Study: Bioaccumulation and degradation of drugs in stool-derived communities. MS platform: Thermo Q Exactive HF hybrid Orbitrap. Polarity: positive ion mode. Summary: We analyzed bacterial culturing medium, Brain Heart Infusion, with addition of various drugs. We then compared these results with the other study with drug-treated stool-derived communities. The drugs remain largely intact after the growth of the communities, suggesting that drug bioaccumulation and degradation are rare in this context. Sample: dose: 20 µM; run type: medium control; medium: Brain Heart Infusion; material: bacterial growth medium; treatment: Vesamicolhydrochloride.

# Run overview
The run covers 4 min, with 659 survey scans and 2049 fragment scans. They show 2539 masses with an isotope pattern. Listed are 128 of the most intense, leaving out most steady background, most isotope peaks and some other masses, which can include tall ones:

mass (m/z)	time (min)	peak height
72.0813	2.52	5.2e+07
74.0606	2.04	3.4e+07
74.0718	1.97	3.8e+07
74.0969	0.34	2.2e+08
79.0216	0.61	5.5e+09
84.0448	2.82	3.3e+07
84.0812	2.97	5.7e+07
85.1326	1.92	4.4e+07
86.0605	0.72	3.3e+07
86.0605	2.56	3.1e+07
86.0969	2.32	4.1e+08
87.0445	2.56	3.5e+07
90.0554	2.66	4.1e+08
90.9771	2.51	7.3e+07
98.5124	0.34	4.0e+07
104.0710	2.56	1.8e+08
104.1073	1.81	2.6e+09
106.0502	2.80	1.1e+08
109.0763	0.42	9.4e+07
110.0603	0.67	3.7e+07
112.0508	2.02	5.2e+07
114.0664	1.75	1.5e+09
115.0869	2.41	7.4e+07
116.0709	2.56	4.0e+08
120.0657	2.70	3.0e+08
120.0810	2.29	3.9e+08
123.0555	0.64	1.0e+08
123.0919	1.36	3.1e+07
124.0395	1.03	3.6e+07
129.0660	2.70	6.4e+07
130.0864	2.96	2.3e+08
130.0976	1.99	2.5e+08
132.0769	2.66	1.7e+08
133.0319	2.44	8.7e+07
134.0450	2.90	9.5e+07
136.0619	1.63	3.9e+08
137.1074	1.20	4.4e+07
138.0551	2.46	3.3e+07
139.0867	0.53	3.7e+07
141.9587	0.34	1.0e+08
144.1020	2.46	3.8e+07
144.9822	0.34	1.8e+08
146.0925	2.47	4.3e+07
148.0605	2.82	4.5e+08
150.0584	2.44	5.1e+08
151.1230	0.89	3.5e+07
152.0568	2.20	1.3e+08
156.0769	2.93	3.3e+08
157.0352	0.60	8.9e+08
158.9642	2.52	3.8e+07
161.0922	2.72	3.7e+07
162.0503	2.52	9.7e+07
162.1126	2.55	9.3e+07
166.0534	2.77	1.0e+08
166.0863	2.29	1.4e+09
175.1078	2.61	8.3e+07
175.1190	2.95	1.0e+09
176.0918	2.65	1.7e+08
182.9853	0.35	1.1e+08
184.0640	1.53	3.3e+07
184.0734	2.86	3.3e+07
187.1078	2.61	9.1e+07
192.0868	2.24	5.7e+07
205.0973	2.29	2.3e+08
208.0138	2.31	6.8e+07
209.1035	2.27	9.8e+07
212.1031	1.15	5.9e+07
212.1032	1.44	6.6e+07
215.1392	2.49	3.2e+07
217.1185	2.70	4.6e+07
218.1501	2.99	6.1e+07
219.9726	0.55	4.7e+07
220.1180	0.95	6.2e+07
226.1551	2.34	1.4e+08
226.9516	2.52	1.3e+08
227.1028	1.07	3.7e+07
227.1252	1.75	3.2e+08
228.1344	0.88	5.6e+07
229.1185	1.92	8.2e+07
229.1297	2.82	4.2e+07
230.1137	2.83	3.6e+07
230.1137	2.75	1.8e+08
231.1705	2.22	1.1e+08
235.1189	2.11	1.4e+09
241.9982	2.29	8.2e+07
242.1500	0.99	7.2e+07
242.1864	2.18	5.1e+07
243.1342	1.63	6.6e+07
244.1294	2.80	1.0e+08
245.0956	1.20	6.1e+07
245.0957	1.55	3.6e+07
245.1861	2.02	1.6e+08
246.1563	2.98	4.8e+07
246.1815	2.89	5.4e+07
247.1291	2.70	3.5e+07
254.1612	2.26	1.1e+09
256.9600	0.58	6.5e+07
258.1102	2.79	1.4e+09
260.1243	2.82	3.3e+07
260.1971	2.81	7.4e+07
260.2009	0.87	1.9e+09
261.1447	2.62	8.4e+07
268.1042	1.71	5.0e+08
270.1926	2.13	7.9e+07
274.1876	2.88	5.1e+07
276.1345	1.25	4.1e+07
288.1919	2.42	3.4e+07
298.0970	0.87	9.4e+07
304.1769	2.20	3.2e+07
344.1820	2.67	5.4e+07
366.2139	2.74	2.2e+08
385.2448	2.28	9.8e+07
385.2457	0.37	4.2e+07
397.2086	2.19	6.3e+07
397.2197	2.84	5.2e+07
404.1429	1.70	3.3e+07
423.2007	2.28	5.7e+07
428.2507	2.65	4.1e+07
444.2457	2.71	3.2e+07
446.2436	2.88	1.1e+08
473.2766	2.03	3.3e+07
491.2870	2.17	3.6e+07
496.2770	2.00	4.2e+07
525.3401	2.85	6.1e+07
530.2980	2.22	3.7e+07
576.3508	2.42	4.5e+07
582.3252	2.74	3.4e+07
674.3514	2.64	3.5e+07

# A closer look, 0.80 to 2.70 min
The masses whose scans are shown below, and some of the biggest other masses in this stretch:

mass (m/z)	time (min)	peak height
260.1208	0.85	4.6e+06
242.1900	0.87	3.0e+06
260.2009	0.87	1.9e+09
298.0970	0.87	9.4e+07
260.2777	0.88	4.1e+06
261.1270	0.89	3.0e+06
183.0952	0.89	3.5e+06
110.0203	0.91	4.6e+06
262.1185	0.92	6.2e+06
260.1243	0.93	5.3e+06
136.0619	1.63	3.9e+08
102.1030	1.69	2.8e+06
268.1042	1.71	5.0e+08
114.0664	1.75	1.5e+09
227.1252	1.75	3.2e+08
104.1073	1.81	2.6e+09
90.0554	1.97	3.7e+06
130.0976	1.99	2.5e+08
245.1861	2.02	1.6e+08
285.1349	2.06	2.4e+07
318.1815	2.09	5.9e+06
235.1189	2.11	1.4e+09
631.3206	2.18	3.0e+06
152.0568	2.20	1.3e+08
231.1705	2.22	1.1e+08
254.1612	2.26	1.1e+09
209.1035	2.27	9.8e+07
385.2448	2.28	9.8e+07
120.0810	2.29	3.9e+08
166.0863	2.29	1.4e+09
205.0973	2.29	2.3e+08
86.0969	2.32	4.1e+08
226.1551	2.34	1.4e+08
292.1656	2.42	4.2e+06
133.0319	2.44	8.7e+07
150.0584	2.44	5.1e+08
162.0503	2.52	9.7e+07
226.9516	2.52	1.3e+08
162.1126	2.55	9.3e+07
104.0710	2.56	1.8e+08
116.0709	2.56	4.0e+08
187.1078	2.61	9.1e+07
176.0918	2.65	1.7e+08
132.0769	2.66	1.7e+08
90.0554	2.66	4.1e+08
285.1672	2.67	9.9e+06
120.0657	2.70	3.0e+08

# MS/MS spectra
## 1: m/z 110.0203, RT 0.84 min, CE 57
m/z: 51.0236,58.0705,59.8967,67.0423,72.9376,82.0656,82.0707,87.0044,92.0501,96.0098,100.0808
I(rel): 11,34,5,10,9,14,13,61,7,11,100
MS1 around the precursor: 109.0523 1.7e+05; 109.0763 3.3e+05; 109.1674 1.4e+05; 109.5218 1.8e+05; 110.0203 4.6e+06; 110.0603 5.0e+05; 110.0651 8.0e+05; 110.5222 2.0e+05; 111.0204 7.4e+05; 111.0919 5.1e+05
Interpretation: Likely inorganic or metal-containing ion. This scan alone may not settle the call. (p = 0.90)

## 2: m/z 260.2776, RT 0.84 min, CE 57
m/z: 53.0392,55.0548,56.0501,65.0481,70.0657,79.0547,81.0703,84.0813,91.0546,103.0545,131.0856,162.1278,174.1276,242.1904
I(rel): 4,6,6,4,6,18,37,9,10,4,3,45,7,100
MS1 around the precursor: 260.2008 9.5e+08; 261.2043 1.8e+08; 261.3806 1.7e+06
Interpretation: Fragments with one fitting formula: 56.0501 C3H6N+, 55.0548 C4H7+. The spectrum may be mixed.

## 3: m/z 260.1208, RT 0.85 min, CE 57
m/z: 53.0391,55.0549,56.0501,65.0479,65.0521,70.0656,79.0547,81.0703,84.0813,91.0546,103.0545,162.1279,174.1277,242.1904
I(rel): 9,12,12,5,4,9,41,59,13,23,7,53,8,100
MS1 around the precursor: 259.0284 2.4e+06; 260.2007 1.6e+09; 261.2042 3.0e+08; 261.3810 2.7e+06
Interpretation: Fragments with one fitting formula: 103.0545 C8H7+, 91.0546 C7H7+, 81.0703 C6H9+, 79.0547 C6H7+, 70.0656 C4H8N+, 56.0501 C3H6N+, 55.0549 C4H7+, 53.0391 C4H5+. Possible markers: 91.0546 (benzyl or tropylium). The spectrum may be mixed.

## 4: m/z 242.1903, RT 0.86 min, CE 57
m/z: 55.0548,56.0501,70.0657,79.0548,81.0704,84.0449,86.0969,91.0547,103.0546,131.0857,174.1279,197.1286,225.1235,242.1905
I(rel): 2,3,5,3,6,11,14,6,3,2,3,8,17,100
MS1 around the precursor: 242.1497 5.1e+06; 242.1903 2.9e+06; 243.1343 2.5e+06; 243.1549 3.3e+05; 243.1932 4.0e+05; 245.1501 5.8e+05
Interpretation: Composition C17H24N+; not identified further. Another ion of the same compound would help confirm this. (p = 0.92) The spectrum may be mixed.
Annotated peaks: 242.1905: C17H24N+ precursor | 174.1279: C12H16N+ loss of C5H8 | 131.0857: C10H11+ loss of C7H13N | 103.0546: C8H7+ loss of C9H17N | 91.0547: C7H7+ loss of C10H17N | 86.0969: C5H12N+ loss of C12H12 | 81.0704: C6H9+ loss of C11H15N | 79.0548: C6H7+ loss of C11H17N | 70.0657: C4H8N+ loss of C13H16 | 56.0501: C3H6N+ loss of C14H18 | 55.0548: C4H7+ loss of C13H17N

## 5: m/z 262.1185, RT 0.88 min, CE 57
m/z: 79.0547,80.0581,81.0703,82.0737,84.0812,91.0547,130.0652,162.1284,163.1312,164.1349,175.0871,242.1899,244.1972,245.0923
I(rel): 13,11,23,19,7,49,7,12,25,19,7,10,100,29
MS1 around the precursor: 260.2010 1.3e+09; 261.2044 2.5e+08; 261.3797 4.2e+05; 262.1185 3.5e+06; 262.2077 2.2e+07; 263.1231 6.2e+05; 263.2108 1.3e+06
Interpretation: Composition C13H16N3O3+; not identified further. This scan alone may not settle the call. The spectrum may be mixed.

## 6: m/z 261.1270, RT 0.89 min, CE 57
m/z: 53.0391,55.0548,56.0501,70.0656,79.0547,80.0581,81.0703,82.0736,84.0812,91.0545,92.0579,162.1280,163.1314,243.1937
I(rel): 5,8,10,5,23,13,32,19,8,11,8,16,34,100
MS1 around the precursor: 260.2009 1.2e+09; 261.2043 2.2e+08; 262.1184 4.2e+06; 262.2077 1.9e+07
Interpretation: Composition C11H21N2O3S+; not identified further. This scan alone may not settle the call. The spectrum may be mixed.

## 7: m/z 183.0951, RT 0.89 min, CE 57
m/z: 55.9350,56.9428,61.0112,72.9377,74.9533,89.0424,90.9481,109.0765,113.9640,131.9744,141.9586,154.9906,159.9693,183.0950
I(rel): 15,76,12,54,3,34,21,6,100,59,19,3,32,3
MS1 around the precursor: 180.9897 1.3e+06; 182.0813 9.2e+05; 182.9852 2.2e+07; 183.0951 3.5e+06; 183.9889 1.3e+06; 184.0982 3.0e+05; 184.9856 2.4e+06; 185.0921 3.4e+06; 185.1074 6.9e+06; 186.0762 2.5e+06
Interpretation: Likely inorganic or metal-containing ion. (p = 0.80) The spectrum may be mixed.

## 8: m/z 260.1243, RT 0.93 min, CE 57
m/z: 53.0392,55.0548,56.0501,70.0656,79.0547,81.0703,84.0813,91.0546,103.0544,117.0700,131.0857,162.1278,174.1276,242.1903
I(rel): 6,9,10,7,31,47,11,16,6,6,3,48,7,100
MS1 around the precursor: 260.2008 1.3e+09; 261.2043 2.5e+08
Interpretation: Fragments with one fitting formula: 162.1278 C11H16N+, 117.0700 C9H9+, 103.0544 C8H7+, 91.0546 C7H7+, 84.0813 C5H10N+, 81.0703 C6H9+, 79.0547 C6H7+, 70.0656 C4H8N+, 56.0501 C3H6N+, 55.0548 C4H7+, 53.0392 C4H5+. Possible markers: 91.0546 (benzyl or tropylium). The spectrum may be mixed.

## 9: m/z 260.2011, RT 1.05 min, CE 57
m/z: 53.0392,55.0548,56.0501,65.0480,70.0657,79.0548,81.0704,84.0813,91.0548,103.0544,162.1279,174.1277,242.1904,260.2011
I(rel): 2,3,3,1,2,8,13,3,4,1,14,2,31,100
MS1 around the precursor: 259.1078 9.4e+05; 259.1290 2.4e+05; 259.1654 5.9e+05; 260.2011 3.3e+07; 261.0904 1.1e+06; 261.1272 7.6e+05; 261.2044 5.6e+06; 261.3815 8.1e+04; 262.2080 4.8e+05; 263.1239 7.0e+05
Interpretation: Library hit: Vesamicol; C17H25NO; [M+H]+; OC1CCCCC1N1CCC(c2ccccc2)CC1.
Annotated peaks: 260.2011: C17H26NO+ precursor | 242.1904: C17H24N+ loss of H2O | 174.1277: C12H16N+ loss of C5H10O | 162.1279: C11H16N+ from *N1CCC(c2ccccc2)CC1 | 103.0544: C8H7+ loss of C9H19NO | 91.0548: C7H7+ benzyl/tropylium | 84.0813: C5H10N+ tetrahydropyridinium (piperidine type) | 81.0704: C6H9+ loss of C11H17NO | 79.0548: C6H7+ from *c1ccccc1 | 70.0657: C4H8N+ loss of C13H18O | 56.0501: C3H6N+ | 55.0548: C4H7+ | 53.0392: C4H5+

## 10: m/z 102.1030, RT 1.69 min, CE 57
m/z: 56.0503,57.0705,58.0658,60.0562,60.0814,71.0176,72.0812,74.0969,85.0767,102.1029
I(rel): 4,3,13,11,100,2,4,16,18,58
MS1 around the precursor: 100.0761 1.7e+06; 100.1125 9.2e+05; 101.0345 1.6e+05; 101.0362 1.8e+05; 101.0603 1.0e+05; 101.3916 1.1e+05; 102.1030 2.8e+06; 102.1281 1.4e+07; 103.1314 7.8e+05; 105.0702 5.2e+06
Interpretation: [M+H]+ of C4H11N3; best candidate, uncertain: 2-propylguanidine, CCCN=C(N)N. (p = 0.51) Class: Organonitrogen compounds. The spectrum may be mixed.
Annotated peaks: 102.1029: C4H12N3+ precursor | 85.0767: C4H9N2+ loss of NH3 | 60.0814: C3H10N+ loss of CH2N2 | 58.0658: C3H8N+ loss of CH4N2
Chance of each structure for C4H11N3 [M+H]+: 2-propylguanidine, CCCN=C(N)N 0.51 | other 0.49

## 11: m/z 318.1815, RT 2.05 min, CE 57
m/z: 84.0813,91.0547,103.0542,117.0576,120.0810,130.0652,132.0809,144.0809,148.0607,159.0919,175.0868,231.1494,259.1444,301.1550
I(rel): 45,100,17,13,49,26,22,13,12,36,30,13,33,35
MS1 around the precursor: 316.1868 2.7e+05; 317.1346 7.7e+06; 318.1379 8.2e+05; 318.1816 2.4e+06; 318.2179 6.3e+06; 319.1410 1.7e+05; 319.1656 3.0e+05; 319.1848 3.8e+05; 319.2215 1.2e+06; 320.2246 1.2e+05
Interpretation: Tentative composition C17H24N3O3+. (p = 0.52) The spectrum may be mixed.
Annotated peaks: 301.1550: C17H21N2O3+ loss of NH3 | 259.1444: C15H19N2O2+ loss of C2H5NO | 231.1494: C14H19N2O+ loss of C3H5NO2 | 175.0868: C10H11N2O+ loss of C7H13NO2 | 159.0919: C10H11N2+ loss of C7H13NO3 | 144.0809: C10H10N+ loss of C7H14N2O3 | 132.0809: C9H10N+ loss of C8H14N2O3 | 130.0652: C9H8N+ loss of C8H16N2O3 | 120.0810: C8H10N+ loss of C9H14N2O3 | 117.0576: C8H7N+• | 103.0542: C8H7+ | 91.0547: C7H7+ | 84.0813: C5H10N+
Chance of each structure for C17H23N3O3 [M+H]+: tryptophylisoleucine, CCC(C)C(NC(=O)C(N)Cc1c[nH]c2ccccc12)C(=O)O 0.19 | CC(C)CC(NC(=O)C(N)Cc1c[nH]c2ccccc12)C(=O)O 0.11 | other 0.70

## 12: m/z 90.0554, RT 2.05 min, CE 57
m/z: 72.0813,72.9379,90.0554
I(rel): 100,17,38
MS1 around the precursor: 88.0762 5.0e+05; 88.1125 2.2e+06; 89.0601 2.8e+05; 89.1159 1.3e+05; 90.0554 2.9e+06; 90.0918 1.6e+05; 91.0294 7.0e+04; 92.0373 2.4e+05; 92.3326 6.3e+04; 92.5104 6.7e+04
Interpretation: Tentative composition C3H8NO2+. Some main peaks are unassigned, so the spectrum may be mixed.

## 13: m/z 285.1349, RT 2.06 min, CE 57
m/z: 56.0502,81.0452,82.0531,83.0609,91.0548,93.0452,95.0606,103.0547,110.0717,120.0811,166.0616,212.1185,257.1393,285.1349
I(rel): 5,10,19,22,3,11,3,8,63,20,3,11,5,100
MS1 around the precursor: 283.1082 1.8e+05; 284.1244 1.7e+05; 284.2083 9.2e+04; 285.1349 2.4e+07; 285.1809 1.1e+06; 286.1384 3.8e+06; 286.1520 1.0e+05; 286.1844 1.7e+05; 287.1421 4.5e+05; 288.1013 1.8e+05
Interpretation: Tentatively CYCLO(-HIS-PHE), O=C1NC(Cc2cnc[nH]2)C(=O)NC1Cc1ccccc1 or a related isomer (C15H16N4O2, [M+H]+). (p = 0.69).
Annotated peaks: 285.1349: C15H17N4O2+ precursor | 212.1185: C13H14N3+ loss of C2H3NO2 | 166.0616: C7H8N3O2+ loss of C8H9N | 120.0811: C8H10N+ loss of C7H7N3O2 | 110.0717: C5H8N3+ loss of C10H9NO2 | 103.0547: C8H7+ loss of C7H10N4O2 | 95.0606: C5H7N2+ loss of C10H10N2O2 | 93.0452: C5H5N2+ loss of C10H12N2O2 | 91.0548: C7H7+ loss of C8H10N4O2 | 83.0609: C4H7N2+ | 81.0452: C4H5N2+ | 56.0502: C3H6N+

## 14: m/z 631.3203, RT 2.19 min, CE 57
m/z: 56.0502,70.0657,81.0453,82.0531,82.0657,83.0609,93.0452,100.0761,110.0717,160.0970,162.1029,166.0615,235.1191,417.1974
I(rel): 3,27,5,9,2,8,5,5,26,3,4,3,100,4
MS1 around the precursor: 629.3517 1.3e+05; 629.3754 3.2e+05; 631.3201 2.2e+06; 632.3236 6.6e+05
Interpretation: Fragments with one fitting formula: 110.0717 C5H8N3+, 100.0761 C5H10NO+, 93.0452 C5H5N2+, 83.0609 C4H7N2+, 70.0657 C4H8N+. Possible markers: 110.0717 (histidine immonium), 70.0657 (proline immonium).

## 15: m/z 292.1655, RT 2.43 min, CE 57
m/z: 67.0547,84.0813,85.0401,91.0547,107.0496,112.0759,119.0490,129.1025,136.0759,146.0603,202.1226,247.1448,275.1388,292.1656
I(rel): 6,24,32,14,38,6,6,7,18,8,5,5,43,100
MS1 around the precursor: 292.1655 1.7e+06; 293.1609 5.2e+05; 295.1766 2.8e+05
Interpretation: Ion C15H22N3O3+, likely [M+H]+ of C15H21N3O3; structure open. (p = 0.97). Class: Carboxylic acids and derivatives.
Annotated peaks: 292.1656: C15H22N3O3+ precursor | 247.1448: C14H19N2O2+ loss of CH3NO | 202.1226: C13H16NO+ loss of C2H6N2O2 | 146.0603: C9H8NO+ loss of C6H14N2O2 | 136.0759: C8H10NO+ loss of C7H12N2O2 | 129.1025: C6H13N2O+ loss of C9H9NO2 | 119.0490: C8H7O+ loss of C7H15N3O2 | 112.0759: C6H10NO+ loss of C9H12N2O2 | 107.0496: C7H7O+ loss of C8H15N3O2 | 91.0547: C7H7+ | 85.0401: C3H5N2O+ | 84.0813: C5H10N+ | 67.0547: C5H7+

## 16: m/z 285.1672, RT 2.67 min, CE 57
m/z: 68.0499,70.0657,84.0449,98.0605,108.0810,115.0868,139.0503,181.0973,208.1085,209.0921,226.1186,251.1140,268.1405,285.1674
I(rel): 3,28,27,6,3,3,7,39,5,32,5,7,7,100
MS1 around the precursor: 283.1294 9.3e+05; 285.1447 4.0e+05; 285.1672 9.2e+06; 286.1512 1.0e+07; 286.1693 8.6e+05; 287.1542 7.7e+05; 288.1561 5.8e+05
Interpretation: Ion C11H21N6O3+, likely [M+H]+ of C11H20N6O3; structure open. (p = 0.86). Class: Carboxylic acids and derivatives.
Annotated peaks: 285.1674: C11H21N6O3+ precursor | 268.1405: C11H18N5O3+ loss of NH3 | 226.1186: C10H16N3O3+ loss of CH5N3 | 208.1085: C10H14N3O2+ loss of CH7N3O | 181.0973: C9H13N2O2+ loss of C2H8N4O | 139.0503: C6H7N2O2+ loss of C5H14N4O | 115.0868: C5H11N2O+ loss of C6H10N4O2 | 108.0810: C7H10N+ loss of C4H11N5O3 | 98.0605: C5H8NO+ loss of C6H13N5O2 | 84.0449: C4H6NO+ | 70.0657: C4H8N+ | 68.0499: C4H6N+
Chance of each structure for C11H20N6O3 [M+H]+: N=C(N)NCCCC1NC(=O)C(CCC(N)=O)NC1=O (in silico) 0.14 | other 0.86

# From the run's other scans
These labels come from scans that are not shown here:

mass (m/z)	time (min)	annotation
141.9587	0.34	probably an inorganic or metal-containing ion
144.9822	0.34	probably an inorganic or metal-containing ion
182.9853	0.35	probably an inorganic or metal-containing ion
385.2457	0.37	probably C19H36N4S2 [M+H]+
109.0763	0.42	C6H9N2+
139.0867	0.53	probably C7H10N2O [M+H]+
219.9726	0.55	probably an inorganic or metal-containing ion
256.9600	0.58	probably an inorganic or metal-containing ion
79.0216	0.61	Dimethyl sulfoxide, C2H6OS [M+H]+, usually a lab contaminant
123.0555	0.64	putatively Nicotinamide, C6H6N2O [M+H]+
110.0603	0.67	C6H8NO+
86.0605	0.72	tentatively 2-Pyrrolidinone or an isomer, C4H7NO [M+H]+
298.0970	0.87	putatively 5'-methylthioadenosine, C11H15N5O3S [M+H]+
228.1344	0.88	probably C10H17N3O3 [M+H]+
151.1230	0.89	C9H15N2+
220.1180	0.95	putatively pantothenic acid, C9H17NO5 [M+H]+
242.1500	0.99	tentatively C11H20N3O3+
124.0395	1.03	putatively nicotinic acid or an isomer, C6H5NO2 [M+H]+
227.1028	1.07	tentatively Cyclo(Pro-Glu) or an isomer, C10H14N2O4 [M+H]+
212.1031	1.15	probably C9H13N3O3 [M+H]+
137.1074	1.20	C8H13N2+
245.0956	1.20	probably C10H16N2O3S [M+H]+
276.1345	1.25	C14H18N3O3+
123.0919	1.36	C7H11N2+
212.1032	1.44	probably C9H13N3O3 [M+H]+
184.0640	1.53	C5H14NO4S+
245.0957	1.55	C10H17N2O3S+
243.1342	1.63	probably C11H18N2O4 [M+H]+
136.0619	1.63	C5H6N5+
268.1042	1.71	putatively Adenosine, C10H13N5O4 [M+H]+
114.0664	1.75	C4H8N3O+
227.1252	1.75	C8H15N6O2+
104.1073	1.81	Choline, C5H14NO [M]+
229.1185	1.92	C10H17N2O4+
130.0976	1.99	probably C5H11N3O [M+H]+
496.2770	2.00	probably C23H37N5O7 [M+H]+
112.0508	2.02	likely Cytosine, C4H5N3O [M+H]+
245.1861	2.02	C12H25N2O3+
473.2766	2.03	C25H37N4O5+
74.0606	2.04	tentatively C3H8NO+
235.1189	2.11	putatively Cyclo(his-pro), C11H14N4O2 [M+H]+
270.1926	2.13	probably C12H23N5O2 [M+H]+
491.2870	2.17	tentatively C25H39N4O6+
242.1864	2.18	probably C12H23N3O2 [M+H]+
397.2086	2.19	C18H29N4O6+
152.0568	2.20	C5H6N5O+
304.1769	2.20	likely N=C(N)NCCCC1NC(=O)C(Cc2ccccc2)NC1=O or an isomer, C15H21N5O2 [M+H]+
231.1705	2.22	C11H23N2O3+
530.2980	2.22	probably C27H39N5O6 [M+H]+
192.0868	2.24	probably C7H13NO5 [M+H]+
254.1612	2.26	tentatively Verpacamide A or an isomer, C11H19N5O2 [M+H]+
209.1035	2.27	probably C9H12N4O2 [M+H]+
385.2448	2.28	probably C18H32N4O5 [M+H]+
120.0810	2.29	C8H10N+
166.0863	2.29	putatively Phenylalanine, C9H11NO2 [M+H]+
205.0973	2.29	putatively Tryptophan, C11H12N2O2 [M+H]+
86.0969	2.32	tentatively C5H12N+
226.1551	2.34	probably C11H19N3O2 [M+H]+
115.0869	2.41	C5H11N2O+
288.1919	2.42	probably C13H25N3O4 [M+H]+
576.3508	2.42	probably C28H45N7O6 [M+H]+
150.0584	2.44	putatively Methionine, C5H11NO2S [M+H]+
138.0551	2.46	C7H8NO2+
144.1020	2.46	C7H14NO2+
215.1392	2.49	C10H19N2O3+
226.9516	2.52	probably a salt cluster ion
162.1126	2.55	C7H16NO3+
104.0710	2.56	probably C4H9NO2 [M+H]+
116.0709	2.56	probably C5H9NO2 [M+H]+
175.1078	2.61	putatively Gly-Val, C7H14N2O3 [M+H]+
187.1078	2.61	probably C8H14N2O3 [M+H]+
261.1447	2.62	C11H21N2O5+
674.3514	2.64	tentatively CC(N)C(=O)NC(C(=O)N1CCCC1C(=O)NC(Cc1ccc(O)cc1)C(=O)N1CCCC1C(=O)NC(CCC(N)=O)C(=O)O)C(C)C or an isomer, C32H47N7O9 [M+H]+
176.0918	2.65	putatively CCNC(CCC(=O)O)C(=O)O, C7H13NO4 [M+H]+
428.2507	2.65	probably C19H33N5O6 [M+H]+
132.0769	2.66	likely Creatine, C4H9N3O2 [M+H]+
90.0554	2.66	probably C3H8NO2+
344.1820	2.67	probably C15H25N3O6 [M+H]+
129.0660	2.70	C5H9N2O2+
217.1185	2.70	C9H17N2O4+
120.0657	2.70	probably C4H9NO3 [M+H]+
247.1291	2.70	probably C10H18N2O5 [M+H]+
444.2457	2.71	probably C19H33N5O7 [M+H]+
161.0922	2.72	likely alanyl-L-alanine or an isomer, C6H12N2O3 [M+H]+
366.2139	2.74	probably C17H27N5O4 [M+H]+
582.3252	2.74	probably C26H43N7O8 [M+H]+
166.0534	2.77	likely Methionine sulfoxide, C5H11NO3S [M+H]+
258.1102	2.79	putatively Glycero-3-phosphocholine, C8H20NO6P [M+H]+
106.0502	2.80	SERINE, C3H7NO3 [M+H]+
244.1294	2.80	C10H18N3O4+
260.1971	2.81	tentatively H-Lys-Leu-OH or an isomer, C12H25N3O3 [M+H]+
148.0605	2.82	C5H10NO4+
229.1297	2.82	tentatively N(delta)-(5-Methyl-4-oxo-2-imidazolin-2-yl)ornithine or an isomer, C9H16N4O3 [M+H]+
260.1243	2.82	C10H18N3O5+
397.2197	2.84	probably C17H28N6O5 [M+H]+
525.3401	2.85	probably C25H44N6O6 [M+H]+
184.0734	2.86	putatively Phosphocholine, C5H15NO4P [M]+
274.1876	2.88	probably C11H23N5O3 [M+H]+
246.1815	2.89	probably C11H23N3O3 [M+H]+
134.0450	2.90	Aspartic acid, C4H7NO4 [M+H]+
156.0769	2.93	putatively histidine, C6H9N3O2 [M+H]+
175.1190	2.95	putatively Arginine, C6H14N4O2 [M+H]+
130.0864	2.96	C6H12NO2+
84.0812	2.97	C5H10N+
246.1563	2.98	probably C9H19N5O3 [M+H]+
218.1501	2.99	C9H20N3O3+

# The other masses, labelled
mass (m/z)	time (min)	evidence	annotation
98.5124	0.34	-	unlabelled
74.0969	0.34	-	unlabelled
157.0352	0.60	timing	probably [2M+H]+ of the molecule that gives 79.0216 (Dimethyl sulfoxide), usually a lab contaminant
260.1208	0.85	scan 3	unlabelled
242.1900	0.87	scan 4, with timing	probably [M+H-H2O]+ of the molecule that gives 260.2009 (putatively Vesamicol)
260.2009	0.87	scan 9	putatively Vesamicol, C17H25NO [M+H]+
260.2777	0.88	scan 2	unlabelled
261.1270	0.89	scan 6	probably C11H21N2O3S+ (the spectrum may be mixed)
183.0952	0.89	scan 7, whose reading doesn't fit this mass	unlabelled
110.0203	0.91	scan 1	probably an inorganic or metal-containing ion
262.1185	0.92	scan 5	probably C13H16N3O3+ (the spectrum may be mixed)
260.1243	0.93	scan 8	unlabelled
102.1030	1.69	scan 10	tentatively 2-propylguanidine, C4H11N3 [M+H]+ (the spectrum may be mixed)
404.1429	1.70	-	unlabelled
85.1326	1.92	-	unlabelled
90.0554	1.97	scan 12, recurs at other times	tentatively C3H8NO2+ (the spectrum may be mixed) (perhaps background, or a peak's tail)
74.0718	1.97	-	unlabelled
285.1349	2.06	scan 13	tentatively CYCLO(-HIS-PHE) or an isomer, C15H16N4O2 [M+H]+
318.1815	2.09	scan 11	tentatively C17H24N3O3+ (the spectrum may be mixed)
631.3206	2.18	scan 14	unlabelled
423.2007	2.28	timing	probably [M+K]+ of the molecule that gives 385.2448 (C18H32N4O5)
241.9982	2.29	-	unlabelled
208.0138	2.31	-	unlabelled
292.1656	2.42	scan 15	probably C15H21N3O3 [M+H]+
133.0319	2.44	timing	probably [M+H-NH3]+ of the molecule that gives 150.0584 (putatively Methionine)
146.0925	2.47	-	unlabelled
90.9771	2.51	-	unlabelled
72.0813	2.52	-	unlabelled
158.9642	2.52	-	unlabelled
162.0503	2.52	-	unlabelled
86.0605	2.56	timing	probably [M+H-H2O]+ of the molecule that gives 104.0710 (C4H9NO2)
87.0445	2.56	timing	probably [M+H-NH3]+ of the molecule that gives 104.0710 (C4H9NO2)
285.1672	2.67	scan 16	probably C11H20N6O3 [M+H]+
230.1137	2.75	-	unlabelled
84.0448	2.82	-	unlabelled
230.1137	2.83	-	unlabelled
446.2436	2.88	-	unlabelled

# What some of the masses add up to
- At 0.61 min, 2 masses probably come from one molecule, Dimethyl sulfoxide (C2H6OS), usually a lab contaminant: 79.0216 [M+H]+ and 157.0352 [2M+H]+.
- At 0.87 min, 2 masses probably come from one molecule, putatively Vesamicol (C17H25NO): 260.2009 [M+H]+ and 242.1900 [M+H-H2O]+.
- At 2.28 min, 2 masses probably come from one molecule, C18H32N4O5: 385.2448 [M+H]+ and 423.2007 [M+K]+.
- At 2.44 min, 2 masses probably come from one molecule, putatively Methionine (C5H11NO2S): 150.0584 [M+H]+ and 133.0319 [M+H-NH3]+.
- At 2.56 min, 3 masses probably come from one molecule, C4H9NO2: 104.0710 [M+H]+, 86.0605 [M+H-H2O]+ and 87.0445 [M+H-NH3]+.